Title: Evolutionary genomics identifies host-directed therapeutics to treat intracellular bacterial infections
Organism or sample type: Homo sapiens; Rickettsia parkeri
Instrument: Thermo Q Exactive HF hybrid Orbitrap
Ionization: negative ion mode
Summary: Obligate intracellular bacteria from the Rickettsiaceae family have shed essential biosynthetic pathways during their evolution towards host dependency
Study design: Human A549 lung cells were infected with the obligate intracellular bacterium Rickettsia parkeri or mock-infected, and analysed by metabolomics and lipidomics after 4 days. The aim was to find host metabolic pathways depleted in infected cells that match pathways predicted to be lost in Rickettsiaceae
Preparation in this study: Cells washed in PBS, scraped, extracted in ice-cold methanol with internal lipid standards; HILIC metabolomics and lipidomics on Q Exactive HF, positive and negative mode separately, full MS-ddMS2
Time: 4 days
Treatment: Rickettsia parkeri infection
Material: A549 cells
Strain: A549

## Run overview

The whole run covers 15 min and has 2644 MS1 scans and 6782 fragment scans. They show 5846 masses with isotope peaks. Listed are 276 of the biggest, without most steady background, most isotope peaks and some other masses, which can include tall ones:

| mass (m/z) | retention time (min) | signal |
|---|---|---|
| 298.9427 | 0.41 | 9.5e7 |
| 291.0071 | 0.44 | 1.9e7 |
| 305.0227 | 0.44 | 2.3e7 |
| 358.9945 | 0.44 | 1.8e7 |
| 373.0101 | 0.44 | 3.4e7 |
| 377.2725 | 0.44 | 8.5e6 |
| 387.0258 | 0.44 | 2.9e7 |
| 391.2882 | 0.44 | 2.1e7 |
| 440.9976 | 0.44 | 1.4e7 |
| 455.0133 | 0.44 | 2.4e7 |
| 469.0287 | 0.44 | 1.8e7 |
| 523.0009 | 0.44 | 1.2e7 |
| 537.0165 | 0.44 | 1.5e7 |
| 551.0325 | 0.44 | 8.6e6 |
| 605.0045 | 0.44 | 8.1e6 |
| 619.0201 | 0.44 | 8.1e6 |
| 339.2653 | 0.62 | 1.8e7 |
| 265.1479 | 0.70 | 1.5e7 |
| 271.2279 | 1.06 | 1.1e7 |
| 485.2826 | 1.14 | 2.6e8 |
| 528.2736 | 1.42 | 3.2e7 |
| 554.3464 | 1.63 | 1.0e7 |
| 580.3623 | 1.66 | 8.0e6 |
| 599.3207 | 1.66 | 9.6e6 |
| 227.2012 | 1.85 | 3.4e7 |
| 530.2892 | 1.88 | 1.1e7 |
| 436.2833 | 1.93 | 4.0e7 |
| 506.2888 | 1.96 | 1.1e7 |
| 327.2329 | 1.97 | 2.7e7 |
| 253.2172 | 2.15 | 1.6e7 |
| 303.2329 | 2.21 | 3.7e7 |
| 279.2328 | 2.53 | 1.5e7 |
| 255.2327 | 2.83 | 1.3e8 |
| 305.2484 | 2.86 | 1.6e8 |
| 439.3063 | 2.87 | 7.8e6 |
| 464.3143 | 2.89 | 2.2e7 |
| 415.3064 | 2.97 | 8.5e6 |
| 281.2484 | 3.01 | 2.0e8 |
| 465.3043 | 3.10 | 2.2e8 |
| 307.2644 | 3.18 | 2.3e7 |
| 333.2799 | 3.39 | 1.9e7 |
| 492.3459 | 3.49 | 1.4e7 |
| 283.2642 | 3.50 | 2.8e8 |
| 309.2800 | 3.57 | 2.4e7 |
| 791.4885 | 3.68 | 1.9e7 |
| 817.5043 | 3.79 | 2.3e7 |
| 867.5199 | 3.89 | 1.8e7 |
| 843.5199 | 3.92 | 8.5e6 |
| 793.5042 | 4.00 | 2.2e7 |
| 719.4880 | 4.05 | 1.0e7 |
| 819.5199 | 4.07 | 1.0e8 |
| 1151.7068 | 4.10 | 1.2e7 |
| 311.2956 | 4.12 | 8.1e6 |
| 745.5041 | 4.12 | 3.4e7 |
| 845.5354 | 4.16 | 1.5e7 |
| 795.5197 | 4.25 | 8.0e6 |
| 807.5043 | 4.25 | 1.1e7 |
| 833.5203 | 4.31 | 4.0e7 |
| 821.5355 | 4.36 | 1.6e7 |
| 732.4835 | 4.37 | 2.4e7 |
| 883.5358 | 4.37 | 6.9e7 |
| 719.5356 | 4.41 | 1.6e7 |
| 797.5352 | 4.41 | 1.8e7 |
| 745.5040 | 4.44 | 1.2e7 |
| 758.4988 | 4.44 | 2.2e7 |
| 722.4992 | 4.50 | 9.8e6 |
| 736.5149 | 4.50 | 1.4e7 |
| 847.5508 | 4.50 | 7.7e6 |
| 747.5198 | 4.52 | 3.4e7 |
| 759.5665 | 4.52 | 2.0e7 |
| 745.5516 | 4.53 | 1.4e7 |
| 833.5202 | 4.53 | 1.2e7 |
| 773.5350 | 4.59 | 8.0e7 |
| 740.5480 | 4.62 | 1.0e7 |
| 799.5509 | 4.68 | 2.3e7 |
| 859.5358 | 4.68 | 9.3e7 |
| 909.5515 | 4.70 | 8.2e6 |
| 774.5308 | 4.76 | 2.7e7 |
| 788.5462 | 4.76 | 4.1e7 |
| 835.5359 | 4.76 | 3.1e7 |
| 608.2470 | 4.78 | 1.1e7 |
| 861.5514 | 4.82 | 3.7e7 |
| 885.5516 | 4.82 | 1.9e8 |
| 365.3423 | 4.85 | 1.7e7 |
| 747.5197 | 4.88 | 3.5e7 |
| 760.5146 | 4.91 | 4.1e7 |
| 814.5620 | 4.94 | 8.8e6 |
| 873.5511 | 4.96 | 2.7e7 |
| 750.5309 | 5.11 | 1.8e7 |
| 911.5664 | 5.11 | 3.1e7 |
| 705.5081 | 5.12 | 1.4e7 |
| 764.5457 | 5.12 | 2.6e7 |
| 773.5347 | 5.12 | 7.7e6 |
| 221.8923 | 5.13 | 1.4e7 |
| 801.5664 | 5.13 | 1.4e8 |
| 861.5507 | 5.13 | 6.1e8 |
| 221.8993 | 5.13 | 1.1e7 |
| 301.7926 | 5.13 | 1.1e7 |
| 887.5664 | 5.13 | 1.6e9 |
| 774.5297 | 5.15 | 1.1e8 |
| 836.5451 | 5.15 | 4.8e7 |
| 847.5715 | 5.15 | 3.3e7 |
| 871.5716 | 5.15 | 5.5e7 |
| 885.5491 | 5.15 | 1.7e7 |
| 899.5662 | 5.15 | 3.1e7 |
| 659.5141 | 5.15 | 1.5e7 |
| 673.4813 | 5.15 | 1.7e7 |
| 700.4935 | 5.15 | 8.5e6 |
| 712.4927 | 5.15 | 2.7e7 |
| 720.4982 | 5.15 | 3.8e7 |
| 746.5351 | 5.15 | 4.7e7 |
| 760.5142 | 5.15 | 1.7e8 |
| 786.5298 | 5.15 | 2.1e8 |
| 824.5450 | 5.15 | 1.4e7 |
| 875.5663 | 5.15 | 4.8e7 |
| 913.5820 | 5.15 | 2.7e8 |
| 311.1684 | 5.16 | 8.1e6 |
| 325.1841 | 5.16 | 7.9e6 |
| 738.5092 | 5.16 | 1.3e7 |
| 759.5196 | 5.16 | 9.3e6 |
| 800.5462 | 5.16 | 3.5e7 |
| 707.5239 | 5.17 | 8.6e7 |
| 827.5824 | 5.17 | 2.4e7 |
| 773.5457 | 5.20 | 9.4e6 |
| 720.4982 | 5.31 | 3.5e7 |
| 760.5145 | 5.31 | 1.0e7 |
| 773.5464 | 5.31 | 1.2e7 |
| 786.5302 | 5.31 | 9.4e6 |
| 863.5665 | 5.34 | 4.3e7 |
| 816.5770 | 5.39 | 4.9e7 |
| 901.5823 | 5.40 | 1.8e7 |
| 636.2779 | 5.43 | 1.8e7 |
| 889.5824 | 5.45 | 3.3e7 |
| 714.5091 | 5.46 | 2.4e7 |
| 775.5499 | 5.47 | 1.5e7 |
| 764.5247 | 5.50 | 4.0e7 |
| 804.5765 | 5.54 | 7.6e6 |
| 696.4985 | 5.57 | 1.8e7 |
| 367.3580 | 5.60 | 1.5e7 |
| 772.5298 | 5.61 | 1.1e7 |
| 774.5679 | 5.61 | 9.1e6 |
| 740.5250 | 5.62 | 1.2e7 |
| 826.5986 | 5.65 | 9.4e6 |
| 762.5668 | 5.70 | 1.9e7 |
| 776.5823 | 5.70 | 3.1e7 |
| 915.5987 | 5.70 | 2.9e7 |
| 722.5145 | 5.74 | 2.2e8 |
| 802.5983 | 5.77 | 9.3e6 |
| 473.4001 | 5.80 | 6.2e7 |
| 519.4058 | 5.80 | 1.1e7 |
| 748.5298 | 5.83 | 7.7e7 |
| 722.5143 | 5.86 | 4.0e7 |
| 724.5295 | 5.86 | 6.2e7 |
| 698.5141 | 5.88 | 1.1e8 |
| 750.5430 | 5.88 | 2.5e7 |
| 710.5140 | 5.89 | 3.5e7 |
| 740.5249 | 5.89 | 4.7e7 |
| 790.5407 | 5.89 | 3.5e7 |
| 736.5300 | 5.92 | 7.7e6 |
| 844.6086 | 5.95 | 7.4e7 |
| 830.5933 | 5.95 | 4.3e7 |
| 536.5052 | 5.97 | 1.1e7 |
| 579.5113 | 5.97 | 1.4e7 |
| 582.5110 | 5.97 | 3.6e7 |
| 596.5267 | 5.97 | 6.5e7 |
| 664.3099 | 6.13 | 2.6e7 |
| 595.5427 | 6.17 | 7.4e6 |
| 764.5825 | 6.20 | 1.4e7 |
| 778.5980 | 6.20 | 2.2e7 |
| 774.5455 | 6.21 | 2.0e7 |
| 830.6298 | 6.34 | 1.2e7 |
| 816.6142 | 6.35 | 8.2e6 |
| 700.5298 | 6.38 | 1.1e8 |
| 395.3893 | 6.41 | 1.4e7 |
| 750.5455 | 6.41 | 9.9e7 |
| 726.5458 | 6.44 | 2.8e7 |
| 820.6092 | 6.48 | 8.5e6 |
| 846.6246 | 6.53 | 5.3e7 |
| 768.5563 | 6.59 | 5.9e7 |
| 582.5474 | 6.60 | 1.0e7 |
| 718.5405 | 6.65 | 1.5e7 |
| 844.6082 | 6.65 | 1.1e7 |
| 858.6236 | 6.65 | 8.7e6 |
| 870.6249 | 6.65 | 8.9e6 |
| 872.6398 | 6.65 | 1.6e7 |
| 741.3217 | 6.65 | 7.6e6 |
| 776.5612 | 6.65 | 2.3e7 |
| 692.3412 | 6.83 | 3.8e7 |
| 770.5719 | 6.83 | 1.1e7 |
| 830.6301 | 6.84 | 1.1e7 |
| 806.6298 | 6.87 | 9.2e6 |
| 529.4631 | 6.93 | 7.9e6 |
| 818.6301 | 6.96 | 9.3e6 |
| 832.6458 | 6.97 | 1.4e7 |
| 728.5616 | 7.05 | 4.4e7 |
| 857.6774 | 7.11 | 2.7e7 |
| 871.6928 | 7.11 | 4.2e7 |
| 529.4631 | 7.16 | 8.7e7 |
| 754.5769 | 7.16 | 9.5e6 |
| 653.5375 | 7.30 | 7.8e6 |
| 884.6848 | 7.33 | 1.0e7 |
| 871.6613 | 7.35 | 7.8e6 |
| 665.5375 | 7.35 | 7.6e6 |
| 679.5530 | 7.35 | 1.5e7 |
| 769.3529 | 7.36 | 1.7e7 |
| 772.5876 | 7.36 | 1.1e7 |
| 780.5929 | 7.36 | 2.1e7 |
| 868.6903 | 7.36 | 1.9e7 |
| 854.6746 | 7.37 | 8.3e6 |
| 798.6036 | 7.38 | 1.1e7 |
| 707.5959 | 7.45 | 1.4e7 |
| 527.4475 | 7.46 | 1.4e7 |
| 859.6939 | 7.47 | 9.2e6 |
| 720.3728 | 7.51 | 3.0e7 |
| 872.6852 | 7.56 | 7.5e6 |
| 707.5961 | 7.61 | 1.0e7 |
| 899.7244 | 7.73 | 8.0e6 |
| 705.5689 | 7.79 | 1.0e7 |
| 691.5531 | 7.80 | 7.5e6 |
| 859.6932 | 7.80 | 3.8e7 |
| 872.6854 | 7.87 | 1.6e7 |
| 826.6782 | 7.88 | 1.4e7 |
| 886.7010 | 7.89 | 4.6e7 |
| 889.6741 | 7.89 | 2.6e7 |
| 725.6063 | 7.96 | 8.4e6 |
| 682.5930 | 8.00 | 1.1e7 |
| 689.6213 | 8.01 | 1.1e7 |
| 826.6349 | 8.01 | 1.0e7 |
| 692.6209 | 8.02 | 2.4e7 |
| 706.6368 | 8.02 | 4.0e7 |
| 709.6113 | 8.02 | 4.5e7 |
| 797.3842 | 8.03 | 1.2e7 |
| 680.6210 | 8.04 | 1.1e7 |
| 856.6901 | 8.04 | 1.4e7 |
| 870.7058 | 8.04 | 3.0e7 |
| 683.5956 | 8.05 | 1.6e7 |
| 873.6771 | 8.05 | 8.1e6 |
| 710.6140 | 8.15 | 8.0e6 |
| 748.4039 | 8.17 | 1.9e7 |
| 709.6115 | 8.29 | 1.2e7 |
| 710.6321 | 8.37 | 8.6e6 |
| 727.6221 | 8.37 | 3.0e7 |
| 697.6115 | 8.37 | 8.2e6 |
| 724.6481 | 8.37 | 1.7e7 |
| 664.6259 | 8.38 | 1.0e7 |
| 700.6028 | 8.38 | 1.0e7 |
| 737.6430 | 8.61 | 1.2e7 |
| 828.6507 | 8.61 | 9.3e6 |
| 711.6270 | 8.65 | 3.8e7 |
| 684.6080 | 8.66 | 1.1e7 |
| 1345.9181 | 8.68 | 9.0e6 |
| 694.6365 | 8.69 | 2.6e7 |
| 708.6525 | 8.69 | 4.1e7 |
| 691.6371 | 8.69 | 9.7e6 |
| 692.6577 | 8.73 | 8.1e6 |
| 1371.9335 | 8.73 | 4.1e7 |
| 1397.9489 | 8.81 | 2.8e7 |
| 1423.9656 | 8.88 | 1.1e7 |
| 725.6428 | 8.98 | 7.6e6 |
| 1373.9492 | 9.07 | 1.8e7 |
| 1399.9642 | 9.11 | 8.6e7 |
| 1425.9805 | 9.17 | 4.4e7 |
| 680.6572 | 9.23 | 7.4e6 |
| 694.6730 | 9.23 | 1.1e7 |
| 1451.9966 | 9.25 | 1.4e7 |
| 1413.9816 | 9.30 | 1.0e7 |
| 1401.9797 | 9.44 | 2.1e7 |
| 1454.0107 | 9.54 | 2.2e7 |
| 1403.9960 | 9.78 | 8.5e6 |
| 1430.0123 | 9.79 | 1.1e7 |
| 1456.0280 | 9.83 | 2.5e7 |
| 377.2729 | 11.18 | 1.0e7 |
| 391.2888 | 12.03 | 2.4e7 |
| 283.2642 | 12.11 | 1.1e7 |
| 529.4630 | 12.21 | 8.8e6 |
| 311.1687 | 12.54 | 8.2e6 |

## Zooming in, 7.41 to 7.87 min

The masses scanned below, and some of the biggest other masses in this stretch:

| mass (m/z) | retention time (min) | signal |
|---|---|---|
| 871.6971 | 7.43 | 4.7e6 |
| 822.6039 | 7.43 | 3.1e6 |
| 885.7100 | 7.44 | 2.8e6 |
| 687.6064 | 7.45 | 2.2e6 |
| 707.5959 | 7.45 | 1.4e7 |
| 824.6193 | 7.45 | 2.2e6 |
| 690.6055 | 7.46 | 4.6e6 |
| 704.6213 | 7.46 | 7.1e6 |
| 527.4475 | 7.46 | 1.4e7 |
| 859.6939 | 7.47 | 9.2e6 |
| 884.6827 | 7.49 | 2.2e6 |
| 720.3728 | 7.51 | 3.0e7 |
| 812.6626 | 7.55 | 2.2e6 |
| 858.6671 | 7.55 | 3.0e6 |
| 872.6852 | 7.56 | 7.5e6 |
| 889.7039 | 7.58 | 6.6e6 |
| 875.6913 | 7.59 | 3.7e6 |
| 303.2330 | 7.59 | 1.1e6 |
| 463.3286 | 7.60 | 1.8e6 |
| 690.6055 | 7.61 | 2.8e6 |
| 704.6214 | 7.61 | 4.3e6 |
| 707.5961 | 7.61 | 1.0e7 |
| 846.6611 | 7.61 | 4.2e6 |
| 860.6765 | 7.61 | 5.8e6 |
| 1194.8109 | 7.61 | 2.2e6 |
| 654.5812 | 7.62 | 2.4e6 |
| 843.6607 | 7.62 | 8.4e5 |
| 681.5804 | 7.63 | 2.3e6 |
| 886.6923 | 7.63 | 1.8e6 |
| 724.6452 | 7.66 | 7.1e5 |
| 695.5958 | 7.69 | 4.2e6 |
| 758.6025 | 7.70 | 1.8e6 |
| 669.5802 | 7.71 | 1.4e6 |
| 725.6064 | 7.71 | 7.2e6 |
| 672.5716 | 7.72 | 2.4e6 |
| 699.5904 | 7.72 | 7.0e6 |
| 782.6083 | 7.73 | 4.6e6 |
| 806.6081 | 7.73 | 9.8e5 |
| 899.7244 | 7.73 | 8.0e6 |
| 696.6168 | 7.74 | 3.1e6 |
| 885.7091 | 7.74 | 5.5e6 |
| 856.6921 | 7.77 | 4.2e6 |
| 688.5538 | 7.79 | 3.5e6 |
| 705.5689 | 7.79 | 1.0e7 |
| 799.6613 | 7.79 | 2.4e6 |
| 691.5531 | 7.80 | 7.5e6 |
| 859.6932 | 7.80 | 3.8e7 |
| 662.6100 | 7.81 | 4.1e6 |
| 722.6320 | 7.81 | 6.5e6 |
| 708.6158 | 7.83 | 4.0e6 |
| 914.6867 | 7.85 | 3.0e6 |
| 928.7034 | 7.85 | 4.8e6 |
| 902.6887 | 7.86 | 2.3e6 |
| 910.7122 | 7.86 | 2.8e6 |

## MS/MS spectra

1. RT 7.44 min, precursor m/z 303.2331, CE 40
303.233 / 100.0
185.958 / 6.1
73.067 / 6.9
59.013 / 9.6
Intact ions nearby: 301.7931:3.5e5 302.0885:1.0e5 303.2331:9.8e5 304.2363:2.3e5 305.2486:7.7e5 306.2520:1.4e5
Tentative composition C20H31O2-. Possibly formed in the source.

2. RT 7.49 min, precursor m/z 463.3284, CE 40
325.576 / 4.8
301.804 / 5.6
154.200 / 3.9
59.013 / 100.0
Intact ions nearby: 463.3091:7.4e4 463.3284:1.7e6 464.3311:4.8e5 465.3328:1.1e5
Tentative composition C24H47O8-.

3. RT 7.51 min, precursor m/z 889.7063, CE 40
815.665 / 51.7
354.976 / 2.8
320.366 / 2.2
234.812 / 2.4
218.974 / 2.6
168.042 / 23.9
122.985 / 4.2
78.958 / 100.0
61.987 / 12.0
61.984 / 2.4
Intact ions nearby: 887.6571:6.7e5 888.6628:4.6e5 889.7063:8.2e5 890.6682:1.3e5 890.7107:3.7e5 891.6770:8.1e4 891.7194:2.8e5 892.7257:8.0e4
Composition C49H98N2O9P-; not identified further.

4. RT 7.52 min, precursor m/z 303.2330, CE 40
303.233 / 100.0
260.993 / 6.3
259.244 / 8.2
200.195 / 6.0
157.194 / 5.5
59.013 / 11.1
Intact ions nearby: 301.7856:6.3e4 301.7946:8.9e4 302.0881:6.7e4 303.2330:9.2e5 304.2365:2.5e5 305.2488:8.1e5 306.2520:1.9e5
Composition C20H31O2-; not identified further. This scan alone may not settle the call.

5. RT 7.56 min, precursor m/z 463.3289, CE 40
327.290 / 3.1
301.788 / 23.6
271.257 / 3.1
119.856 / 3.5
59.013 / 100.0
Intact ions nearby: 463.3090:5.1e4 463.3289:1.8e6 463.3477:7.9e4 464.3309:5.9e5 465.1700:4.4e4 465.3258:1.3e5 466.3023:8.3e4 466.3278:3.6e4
Tentative composition C24H47O8-. This scan alone may not settle the call.

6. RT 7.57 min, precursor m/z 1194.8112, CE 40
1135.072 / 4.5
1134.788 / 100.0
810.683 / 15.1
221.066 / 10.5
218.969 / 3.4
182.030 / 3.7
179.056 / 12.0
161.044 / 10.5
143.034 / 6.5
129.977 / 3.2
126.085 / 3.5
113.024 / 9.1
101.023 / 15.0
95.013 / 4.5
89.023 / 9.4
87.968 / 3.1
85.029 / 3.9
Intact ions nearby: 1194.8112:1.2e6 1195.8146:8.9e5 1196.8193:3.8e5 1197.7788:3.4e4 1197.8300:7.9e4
Ion C62H116NO20-, likely [M+CH3COO]- of C60H113NO18; structure open. Class: Sphingolipids.
Peak assignments:
  89.023 C3H5O3-
  95.013 C5H3O2-
  101.023 C4H5O3-
  113.024 C5H5O3-
  161.044 C6H9O5-
  179.056 C6H11O6-
  221.066 C8H13O7-
  810.683 C48H92NO8-
  1134.788 C60H112NO18- (C2H4O2 lost)
Ranked candidates for C60H113NO18 [M+CH3COO]-:
  CCCCCCCCCCCCCC=CC(O)C(COC1OC(CO)C(OC2OC(CO)C(OC3OC(CO)C(O)C(O)C3O)C(O)C2O)C(O)C1O)NC(=O)CCCCCCCCCCCCCCCCCCCCCCC 0.15
  CCCCCCCCCCCCCC=CC(O)C(COC1OC(CO)C(O)C(OC2OC(CO)C(O)C(O)C2O)C1OC1OC(CO)C(O)C(O)C1O)NC(=O)CCCCCCCCCCCCCCCCCCCCCCC 0.09
  CCCCCCCCCCCCCC=CC(O)C(COC1OC(COC2OC(CO)C(OC3OC(CO)C(O)C(O)C3O)C(O)C2O)C(O)C(O)C1O)NC(=O)CCCCCCCCCCCCCCCCCCCCCCC 0.08
  iGb3Cer d18:1/24:0, CCCCCCCCCCCCCC=CC(O)C(COC1OC(CO)C(OC2OC(CO)C(O)C(OC3OC(CO)C(O)C(O)C3O)C2O)C(O)C1O)NC(=O)CCCCCCCCCCCCCCCCCCCCCCC 0.06
  something else 0.62

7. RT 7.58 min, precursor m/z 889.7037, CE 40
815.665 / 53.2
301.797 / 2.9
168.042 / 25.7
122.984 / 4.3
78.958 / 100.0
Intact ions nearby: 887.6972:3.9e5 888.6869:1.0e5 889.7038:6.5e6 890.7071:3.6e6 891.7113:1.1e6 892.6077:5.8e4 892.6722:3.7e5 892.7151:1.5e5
Composition C49H98N2O9P-; not identified further.

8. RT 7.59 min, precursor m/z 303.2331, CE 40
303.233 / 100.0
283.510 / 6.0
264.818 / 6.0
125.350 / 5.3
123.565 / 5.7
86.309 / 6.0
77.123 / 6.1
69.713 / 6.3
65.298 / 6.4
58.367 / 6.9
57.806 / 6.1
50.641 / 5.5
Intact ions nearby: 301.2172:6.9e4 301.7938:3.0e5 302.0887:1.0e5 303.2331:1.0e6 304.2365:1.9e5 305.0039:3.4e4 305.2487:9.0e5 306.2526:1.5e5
Tentative composition C20H31O2-. This scan alone may not settle the call.

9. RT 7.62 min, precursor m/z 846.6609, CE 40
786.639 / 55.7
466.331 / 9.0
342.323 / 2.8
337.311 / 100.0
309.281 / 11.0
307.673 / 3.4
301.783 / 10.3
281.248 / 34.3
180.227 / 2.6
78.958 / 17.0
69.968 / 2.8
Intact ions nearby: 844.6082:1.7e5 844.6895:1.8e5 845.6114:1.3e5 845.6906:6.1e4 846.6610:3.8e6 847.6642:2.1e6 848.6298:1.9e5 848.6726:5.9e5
A weak lead: PC O-38:1, C46H92NO7P, [M+HCOO]-.
Peak assignments:
  78.958 O3P-
  281.248 C18H33O2-
  337.311 C22H41O2-
  466.331 C23H49NO6P-
  786.639 C45H89NO7P- (C2H4O2 lost)

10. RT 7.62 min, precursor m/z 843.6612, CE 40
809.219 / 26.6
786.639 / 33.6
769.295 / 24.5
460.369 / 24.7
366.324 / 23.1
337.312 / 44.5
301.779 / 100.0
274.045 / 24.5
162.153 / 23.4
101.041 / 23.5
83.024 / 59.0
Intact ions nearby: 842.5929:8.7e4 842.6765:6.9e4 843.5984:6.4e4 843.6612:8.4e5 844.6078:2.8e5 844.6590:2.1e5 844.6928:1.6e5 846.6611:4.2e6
Tentative composition C47H92N2O8P-.

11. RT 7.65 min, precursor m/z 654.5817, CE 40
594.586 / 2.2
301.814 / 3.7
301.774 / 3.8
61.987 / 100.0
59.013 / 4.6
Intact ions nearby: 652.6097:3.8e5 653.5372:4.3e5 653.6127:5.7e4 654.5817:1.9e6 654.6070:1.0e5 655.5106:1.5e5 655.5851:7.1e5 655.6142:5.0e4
Reads as inorganic or metal-containing ion. This scan alone may not settle the call.

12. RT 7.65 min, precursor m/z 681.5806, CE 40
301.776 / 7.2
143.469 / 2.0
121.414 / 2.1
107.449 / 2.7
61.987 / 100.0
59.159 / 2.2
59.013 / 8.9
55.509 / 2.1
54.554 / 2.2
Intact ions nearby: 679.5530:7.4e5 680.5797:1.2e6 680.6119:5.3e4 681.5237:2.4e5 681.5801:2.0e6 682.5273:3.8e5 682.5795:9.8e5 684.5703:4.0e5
Reads as inorganic or metal-containing ion. This scan alone may not settle the call.

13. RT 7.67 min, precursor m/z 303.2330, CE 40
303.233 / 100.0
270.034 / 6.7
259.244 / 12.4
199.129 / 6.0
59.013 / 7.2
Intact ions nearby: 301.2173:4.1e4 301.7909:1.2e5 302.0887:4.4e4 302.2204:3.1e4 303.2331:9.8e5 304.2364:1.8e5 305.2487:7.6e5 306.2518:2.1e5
Tentative composition C20H31O2-. Possibly formed in the source.

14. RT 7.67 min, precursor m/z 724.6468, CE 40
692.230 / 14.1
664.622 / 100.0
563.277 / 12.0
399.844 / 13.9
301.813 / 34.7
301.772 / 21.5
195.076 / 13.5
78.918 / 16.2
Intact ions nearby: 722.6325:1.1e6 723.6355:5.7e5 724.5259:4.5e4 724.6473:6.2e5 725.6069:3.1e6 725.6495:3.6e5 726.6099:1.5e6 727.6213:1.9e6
Tentative composition C44H86NO6-.

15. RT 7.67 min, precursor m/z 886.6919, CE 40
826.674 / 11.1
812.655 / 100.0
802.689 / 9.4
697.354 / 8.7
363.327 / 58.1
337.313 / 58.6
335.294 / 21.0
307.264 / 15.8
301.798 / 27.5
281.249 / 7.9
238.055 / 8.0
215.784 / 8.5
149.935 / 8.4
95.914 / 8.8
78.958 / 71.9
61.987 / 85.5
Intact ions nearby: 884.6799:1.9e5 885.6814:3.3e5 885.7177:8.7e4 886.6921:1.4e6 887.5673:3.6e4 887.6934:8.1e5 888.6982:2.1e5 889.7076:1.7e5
Composition C50H97NO9P-; not identified further.

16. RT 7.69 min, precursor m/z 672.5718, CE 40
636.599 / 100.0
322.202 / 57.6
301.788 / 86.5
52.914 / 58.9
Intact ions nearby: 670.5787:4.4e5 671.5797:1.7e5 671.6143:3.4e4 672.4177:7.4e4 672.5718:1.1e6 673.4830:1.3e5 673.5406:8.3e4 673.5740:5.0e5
Tentative composition C40H79ClNO4-. This ion alone may not settle the call.

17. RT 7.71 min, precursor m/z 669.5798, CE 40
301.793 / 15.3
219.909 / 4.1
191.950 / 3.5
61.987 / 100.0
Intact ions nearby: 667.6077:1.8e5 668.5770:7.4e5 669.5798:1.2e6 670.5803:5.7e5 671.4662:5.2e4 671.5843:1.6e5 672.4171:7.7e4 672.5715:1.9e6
Reads as inorganic or metal-containing ion.

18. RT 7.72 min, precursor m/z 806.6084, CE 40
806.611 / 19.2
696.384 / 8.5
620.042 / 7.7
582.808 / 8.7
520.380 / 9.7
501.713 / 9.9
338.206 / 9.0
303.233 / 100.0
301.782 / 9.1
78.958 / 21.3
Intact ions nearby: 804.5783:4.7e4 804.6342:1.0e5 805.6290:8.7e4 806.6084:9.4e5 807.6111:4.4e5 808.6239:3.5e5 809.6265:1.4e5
Tentative composition C47H85NO7P-. This scan alone may not settle the call.
Peak assignments:
  78.958 O3P-
  303.233 C20H31O2-
  806.611 C47H85NO7P- precursor

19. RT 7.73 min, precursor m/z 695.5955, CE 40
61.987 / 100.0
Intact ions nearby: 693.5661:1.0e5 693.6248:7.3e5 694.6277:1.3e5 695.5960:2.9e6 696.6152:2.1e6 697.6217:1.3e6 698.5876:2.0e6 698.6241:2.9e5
Reads as inorganic or metal-containing ion.

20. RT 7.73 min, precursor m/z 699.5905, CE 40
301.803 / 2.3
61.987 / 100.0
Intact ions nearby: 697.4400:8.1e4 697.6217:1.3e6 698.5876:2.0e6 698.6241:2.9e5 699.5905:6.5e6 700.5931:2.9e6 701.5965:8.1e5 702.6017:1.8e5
Comes out with scan 16, and together they fit one molecule, C40H79NO4, as [M+Cl]- there and [M+NO3]- here. Going by this scan only: Reads as inorganic or metal-containing ion. This scan alone may not settle the call.

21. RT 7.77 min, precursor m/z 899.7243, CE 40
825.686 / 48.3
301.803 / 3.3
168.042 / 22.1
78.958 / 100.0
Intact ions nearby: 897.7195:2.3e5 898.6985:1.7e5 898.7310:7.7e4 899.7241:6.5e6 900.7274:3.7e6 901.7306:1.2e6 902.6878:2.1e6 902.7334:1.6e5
Composition C51H100N2O8P-; not identified further.

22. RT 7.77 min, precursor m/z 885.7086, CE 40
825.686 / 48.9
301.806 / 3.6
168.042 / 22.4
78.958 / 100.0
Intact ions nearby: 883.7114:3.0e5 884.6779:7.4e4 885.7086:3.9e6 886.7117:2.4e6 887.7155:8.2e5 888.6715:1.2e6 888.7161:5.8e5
SM 44:2;O2, C49H97N2O6P, [M+HCOO]-; sphingomyelin by its class-specific fragments. Only the total of carbons and double bonds is known.
Peak assignments:
  168.042 C4H11NO4P-
  825.686 C48H94N2O6P- (C2H4O2 lost)

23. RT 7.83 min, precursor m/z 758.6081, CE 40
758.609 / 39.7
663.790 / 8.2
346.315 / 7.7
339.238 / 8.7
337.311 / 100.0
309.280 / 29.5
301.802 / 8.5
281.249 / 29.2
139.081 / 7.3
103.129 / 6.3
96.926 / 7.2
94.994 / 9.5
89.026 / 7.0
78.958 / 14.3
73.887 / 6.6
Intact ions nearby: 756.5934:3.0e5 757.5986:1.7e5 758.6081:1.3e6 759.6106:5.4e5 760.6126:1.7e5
Probably PE O-38:1, C43H86NO7P, as [M-H]-. This scan alone may not settle the call.
Peak assignments:
  78.958 O3P-
  281.249 C18H33O2-
  309.280 C20H37O2-
  337.311 C22H41O2-
  758.609 C43H85NO7P- precursor

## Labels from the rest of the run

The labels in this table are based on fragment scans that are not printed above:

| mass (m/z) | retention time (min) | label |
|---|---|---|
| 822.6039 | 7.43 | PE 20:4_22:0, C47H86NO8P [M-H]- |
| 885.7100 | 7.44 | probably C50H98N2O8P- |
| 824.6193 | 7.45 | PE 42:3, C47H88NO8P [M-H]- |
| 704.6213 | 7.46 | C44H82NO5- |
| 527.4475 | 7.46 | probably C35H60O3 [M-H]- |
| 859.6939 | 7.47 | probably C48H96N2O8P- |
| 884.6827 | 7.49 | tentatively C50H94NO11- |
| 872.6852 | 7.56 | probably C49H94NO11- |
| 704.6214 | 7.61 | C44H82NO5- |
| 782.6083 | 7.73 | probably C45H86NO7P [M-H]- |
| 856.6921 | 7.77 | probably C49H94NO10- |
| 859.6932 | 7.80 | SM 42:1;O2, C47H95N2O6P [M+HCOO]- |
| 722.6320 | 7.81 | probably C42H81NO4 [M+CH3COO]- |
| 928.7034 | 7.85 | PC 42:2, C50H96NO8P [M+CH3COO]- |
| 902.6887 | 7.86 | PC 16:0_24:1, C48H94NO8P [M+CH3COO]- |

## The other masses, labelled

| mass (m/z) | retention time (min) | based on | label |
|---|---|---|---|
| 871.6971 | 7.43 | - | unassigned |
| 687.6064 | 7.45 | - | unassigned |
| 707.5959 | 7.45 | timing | probably [M+NO3]- of the molecule that gives 704.6213 (C42H79NO3) |
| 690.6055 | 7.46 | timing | probably [M+HCOO]- of the molecule that gives 704.6213 (C42H79NO3) |
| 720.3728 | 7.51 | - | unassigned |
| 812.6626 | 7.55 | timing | probably [M-H]- of the molecule that gives 872.6852 (C47H91NO9) |
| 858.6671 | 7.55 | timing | probably [M+HCOO]- of the molecule that gives 872.6852 (C47H91NO9) |
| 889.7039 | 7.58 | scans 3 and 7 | probably C49H98N2O9P- |
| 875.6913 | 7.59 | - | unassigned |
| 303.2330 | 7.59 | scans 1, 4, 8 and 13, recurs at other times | tentatively C20H31O2- (perhaps background, or a peak's tail) |
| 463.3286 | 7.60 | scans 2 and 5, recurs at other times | tentatively C24H47O8- (perhaps background, or a peak's tail) |
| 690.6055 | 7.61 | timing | probably [M+HCOO]- of the molecule that gives 704.6214 (C42H79NO3) |
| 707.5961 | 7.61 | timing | probably [M+NO3]- of the molecule that gives 704.6214 (C42H79NO3) |
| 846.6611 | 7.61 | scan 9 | tentatively PC O-38:1, C46H92NO7P [M+HCOO]- |
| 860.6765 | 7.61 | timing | probably [M+CH3COO]- of the molecule that gives 846.6611 (tentatively PC O-38:1) |
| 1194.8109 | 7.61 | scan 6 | probably C60H113NO18 [M+CH3COO]- |
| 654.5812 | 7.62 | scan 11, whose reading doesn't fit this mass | unassigned |
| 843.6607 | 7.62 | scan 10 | tentatively C47H92N2O8P- |
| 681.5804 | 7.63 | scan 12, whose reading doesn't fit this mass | unassigned |
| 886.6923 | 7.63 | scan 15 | probably C50H97NO9P- |
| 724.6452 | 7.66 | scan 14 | tentatively C44H86NO6- |
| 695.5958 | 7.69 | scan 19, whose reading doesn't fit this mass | unassigned |
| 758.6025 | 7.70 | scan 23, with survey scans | probably an isotope peak of 756.5925, and not the ion that its scan alone suggests |
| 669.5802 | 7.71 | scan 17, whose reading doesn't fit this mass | unassigned |
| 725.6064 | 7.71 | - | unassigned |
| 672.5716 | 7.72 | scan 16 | tentatively C40H79ClNO4-, which with 696.6168 and 699.5904 fits [M+Cl]- of C40H79NO4 |
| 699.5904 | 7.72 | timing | probably [M+NO3]- of the molecule that gives 672.5716 (tentatively C40H79NO4) |
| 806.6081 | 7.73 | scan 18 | tentatively C47H85NO7P- |
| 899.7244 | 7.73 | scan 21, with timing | probably [M+CH3COO]- of the molecule that gives 885.7091 (SM 44:2;O2) |
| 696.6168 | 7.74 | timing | probably [M+CH3COO]- of the molecule that gives 672.5716 (tentatively C40H79NO4) |
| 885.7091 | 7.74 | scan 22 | SM 44:2;O2, C49H97N2O6P [M+HCOO]- |
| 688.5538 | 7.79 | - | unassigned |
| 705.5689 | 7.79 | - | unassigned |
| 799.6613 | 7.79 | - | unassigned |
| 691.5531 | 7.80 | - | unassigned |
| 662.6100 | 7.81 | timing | probably [M-H]- of the molecule that gives 722.6320 (C42H81NO4) |
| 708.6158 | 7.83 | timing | probably [M+HCOO]- of the molecule that gives 722.6320 (C42H81NO4) |
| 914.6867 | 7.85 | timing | probably [M+HCOO]- of the molecule that gives 928.7034 (PC 42:2) |
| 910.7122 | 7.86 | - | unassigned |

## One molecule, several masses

- At 7.46 min, 3 masses probably come from one molecule, C42H79NO3: 704.6213 [M+CH3COO]-, 690.6055 [M+HCOO]- and 707.5959 [M+NO3]-.
- At 7.56 min, 3 masses probably come from one molecule, C47H91NO9: 872.6852 [M+CH3COO]-, 812.6626 [M-H]- and 858.6671 [M+HCOO]-.
- At 7.61 min, 2 masses probably come from one molecule, tentatively PC O-38:1 (C46H92NO7P): 846.6611 [M+HCOO]- and 860.6765 [M+CH3COO]-.
- At 7.61 min, 3 masses probably come from one molecule, C42H79NO3: 704.6214 [M+CH3COO]-, 690.6055 [M+HCOO]- and 707.5961 [M+NO3]-.
- At 7.72 min, 3 masses probably come from one molecule, C40H79NO4: 672.5716 [M+Cl]-, 696.6168 [M+CH3COO]- and 699.5904 [M+NO3]-.
- At 7.74 min, 2 masses probably come from one molecule, SM 44:2;O2 (C49H97N2O6P): 885.7091 [M+HCOO]- and 899.7244 [M+CH3COO]-.
- At 7.81 min, 3 masses probably come from one molecule, C42H81NO4: 722.6320 [M+CH3COO]-, 662.6100 [M-H]- and 708.6158 [M+HCOO]-.
- At 7.85 min, 2 masses probably come from one molecule, PC 42:2 (C50H96NO8P): 928.7034 [M+CH3COO]- and 914.6867 [M+HCOO]-.